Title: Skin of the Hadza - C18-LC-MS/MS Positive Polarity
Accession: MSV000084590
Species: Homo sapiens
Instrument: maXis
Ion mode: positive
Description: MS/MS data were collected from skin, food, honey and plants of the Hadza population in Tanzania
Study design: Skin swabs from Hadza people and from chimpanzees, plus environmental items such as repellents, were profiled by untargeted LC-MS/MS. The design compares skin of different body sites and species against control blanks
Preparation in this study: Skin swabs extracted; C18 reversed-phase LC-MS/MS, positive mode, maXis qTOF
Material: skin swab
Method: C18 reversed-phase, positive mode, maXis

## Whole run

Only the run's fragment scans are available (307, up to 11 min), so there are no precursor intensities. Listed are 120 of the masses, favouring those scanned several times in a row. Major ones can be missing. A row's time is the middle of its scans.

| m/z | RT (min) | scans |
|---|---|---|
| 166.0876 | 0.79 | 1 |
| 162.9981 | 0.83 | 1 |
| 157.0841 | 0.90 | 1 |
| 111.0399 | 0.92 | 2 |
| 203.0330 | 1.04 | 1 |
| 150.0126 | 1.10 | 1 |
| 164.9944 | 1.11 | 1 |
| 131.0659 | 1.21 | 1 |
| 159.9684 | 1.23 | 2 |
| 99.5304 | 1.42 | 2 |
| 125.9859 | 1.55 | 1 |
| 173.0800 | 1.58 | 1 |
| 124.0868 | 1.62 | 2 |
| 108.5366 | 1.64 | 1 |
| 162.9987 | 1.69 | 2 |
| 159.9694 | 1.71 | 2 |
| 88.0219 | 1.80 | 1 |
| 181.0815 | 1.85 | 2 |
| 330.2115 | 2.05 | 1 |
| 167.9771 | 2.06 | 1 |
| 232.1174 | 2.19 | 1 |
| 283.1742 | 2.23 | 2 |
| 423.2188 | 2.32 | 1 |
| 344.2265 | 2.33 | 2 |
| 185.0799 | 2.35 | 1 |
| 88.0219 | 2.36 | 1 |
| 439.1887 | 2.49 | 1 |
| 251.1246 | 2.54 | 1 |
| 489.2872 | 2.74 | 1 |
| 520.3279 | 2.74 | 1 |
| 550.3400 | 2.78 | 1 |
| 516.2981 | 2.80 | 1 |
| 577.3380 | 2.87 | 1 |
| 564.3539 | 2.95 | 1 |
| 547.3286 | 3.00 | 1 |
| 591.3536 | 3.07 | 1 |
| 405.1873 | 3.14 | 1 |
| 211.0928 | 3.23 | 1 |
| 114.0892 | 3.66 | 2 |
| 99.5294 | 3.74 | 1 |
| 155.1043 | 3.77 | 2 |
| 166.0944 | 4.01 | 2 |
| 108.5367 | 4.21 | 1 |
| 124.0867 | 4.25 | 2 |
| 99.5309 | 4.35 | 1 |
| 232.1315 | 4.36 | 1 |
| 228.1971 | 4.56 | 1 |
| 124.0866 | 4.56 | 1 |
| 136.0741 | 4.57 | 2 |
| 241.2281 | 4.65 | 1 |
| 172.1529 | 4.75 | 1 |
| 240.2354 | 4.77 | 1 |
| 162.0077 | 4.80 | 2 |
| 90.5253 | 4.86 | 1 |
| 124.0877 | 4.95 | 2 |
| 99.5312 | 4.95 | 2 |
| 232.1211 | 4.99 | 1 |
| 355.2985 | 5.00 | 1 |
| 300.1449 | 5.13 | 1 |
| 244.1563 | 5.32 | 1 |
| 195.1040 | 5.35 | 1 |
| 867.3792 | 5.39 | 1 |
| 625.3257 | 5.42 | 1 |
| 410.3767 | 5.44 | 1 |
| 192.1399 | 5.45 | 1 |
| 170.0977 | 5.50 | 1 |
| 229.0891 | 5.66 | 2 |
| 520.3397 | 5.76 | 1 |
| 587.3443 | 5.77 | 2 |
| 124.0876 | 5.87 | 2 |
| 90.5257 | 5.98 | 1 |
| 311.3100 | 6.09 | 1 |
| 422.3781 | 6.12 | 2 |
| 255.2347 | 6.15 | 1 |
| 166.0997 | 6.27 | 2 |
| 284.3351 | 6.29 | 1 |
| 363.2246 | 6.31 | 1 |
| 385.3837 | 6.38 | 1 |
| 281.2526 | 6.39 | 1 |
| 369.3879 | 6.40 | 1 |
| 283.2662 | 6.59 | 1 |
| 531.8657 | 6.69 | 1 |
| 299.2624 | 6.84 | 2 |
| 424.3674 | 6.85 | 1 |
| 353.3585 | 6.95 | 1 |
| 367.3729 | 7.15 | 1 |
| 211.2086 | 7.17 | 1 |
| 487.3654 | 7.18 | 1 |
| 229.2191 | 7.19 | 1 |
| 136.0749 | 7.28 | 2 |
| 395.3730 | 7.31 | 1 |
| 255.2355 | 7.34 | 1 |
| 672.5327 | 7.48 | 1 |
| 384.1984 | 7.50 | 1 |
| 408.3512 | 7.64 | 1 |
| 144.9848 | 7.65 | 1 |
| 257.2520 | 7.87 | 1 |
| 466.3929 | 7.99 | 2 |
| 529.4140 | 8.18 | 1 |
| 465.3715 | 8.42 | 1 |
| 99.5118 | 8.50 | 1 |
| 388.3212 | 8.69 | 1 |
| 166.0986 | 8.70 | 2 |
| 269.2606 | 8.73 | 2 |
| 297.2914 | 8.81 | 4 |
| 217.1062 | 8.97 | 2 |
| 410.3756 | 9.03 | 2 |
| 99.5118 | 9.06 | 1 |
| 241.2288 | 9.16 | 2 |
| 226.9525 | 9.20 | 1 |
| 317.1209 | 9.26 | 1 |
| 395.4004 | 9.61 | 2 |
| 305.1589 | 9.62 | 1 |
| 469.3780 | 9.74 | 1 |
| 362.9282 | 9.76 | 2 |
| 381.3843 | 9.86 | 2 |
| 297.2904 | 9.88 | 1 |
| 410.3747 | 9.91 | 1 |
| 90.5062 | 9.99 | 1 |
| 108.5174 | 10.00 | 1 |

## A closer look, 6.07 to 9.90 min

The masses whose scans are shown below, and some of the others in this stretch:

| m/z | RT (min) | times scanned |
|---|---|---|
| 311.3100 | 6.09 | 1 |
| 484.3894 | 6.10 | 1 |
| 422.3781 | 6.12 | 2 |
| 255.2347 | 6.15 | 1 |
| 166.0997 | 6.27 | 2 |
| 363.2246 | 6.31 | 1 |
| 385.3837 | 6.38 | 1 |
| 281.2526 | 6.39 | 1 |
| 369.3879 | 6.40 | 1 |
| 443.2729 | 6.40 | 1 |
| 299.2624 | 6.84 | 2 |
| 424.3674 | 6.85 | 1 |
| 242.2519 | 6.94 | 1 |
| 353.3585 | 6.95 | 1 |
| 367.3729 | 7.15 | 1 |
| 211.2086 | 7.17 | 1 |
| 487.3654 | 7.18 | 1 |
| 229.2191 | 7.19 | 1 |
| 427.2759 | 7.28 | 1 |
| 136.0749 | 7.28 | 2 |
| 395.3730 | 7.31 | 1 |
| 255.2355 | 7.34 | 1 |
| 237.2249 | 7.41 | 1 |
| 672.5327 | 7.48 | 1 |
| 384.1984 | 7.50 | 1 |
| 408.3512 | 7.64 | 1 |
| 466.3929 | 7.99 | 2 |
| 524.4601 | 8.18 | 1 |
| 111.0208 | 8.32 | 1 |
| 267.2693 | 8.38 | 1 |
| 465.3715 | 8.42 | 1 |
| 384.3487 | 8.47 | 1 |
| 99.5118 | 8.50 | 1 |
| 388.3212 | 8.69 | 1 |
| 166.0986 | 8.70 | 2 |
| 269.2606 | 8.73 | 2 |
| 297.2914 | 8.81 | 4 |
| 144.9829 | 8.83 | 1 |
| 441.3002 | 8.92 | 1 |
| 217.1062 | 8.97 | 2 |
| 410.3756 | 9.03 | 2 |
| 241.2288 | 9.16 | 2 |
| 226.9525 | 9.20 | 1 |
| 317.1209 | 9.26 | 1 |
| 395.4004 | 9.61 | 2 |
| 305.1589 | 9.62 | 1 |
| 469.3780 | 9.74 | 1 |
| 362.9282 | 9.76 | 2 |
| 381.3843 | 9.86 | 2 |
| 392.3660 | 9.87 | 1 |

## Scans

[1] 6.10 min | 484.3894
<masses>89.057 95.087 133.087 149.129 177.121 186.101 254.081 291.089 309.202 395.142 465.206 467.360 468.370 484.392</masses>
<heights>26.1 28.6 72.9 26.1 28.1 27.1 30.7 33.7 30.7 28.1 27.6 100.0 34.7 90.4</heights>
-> Precursor loses NH3 to 467.360. Small ions: 95.087 C7H11+. Tentative formulas, best first: C23H55N3O5P+, score 0.38.

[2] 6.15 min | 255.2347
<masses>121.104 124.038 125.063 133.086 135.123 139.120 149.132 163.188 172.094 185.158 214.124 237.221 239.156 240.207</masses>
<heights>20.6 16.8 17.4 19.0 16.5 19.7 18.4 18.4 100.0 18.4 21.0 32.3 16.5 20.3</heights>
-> Ion formula probably C16H31O2+. The call may need more than this one scan. Much of the strong signal is not assigned to this ion.

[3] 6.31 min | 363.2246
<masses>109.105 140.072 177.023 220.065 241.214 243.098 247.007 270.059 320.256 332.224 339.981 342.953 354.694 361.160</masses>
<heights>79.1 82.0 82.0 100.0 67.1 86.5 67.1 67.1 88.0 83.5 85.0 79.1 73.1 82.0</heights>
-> Small ions: 140.072 C7H10NO2+.

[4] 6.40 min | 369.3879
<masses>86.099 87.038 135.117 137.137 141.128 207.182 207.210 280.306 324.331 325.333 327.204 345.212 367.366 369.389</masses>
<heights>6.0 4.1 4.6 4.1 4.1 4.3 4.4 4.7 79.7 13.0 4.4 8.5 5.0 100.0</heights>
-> Precursor loses C2H7N to 324.331. Small ions: 135.117 C10H15+.

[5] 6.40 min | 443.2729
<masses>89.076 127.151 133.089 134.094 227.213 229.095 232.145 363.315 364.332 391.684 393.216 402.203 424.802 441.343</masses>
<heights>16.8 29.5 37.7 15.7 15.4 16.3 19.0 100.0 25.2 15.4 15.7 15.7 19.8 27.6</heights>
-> Precursor loses SO3 to 363.315.

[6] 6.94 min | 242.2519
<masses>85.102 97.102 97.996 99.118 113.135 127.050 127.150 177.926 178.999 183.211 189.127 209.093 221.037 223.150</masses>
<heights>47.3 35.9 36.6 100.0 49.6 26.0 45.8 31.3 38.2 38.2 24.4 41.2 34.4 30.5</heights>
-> No confident match or formula.

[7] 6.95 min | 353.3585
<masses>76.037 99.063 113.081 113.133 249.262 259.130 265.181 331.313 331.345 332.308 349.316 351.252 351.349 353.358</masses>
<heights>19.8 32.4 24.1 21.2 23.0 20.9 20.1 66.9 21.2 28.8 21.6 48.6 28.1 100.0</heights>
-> Small ions: 113.133 C8H17+, 113.081 C4H9N4+.

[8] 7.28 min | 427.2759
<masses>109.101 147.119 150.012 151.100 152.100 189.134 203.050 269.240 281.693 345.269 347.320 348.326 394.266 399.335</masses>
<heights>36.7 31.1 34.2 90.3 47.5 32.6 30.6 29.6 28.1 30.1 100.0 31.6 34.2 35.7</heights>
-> Precursor loses SO3 to 347.320.

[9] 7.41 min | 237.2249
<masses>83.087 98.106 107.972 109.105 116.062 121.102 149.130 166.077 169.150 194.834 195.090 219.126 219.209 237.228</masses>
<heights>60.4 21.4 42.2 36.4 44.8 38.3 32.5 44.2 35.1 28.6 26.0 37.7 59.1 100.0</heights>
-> No confident match or formula.

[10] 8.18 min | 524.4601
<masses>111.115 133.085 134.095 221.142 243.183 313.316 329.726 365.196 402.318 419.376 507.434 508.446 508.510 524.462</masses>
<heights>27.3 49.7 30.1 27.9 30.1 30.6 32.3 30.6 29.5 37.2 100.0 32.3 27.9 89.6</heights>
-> Precursor loses NH3 to 507.434.

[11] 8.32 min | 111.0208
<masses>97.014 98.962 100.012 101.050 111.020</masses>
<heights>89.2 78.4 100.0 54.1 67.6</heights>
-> Ion formula probably C2H8O3P+.

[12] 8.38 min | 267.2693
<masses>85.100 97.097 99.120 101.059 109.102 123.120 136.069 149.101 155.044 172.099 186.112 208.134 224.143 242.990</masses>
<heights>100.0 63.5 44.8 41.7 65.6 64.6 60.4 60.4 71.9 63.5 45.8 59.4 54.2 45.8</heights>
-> Ion formula C18H35O+; adduct and structure open. Much of the strong signal is not assigned to this ion.

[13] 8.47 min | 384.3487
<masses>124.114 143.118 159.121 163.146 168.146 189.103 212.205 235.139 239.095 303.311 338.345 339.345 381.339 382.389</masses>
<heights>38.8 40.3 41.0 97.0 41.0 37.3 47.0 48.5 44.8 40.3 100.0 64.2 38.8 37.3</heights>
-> Precursor loses CH2O2 to 338.345. Ion formula probably C23H46NO3+. Much of the strong signal is not assigned to this ion.

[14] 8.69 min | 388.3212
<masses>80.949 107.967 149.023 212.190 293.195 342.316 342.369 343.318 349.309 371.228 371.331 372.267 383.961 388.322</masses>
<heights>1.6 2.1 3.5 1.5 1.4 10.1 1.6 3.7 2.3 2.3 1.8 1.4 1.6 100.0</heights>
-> Precursor loses CH2O2 to 342.316. Ion formula probably C25H42NO2+.

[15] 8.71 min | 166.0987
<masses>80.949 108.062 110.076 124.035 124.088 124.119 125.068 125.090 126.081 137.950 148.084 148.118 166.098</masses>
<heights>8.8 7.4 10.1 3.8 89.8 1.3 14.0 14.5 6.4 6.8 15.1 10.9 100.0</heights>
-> Precursor loses C2H2O to 124.088. Ion C8H12N3O+, likely [M+H]+ of C8H11N3O; structure open. A better scan would help confirm this. Estimated probability 0.79.

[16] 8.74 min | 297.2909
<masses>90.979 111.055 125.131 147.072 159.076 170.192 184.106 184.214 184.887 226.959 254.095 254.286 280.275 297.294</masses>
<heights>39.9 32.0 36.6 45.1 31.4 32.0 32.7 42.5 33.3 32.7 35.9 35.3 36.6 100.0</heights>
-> Precursor loses HNCO to 254.286. Small ions: 170.192 C11H24N+.

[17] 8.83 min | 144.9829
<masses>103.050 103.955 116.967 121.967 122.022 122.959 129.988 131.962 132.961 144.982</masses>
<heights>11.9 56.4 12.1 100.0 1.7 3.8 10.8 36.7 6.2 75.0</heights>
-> Likely inorganic or metal-containing ion. Estimated probability 0.80.

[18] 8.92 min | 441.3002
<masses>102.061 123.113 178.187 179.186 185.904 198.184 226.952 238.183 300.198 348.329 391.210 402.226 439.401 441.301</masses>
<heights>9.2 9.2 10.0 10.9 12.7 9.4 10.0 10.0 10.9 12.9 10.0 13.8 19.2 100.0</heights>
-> Ion formula probably C26H42NaO4+. This ion alone may not settle the call.

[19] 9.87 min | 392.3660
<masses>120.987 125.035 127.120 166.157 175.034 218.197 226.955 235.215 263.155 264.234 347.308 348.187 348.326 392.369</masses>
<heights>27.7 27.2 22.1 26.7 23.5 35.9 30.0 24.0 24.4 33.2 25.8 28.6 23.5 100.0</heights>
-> Precursor loses C2H7N to 347.308.

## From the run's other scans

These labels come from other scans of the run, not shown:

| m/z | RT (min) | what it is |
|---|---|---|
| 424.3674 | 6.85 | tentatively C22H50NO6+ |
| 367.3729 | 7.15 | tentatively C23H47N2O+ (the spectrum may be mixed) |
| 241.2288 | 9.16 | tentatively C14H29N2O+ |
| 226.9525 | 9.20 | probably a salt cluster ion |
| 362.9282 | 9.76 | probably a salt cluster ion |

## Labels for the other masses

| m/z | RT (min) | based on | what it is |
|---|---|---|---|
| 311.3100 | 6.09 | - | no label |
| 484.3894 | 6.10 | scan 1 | no label |
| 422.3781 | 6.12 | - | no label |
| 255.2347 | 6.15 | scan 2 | tentatively C16H31O2+ (the spectrum may be mixed) |
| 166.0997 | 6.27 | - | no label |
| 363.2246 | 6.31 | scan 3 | no label |
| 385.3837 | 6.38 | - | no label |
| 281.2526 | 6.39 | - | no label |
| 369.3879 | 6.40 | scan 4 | no label |
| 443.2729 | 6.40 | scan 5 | no label |
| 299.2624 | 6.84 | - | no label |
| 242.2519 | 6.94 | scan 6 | no label |
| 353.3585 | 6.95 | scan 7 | no label |
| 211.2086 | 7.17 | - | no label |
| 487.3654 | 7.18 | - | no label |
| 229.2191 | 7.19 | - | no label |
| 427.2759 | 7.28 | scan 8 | no label |
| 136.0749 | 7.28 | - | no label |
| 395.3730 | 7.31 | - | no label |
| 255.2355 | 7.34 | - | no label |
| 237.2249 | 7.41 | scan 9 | no label |
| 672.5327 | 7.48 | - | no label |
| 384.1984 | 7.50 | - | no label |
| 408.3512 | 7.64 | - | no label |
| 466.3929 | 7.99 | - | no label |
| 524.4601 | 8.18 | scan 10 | no label |
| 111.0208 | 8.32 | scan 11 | tentatively C2H8O3P+ |
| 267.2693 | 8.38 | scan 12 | probably C18H35O+ (the spectrum may be mixed) |
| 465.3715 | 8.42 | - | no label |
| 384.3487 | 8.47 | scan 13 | tentatively C23H46NO3+ (the spectrum may be mixed) |
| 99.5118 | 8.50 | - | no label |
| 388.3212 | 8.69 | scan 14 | tentatively C25H42NO2+ |
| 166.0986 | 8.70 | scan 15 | probably C8H11N3O [M+H]+ |
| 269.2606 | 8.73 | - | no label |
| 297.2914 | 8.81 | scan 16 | no label |
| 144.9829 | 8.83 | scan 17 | probably an inorganic or metal-containing ion |
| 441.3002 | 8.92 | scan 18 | tentatively C26H42NaO4+ |
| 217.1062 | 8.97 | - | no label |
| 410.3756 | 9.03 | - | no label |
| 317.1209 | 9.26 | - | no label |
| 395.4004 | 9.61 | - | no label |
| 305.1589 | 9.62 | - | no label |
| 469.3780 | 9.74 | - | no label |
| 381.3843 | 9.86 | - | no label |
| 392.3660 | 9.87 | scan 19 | no label |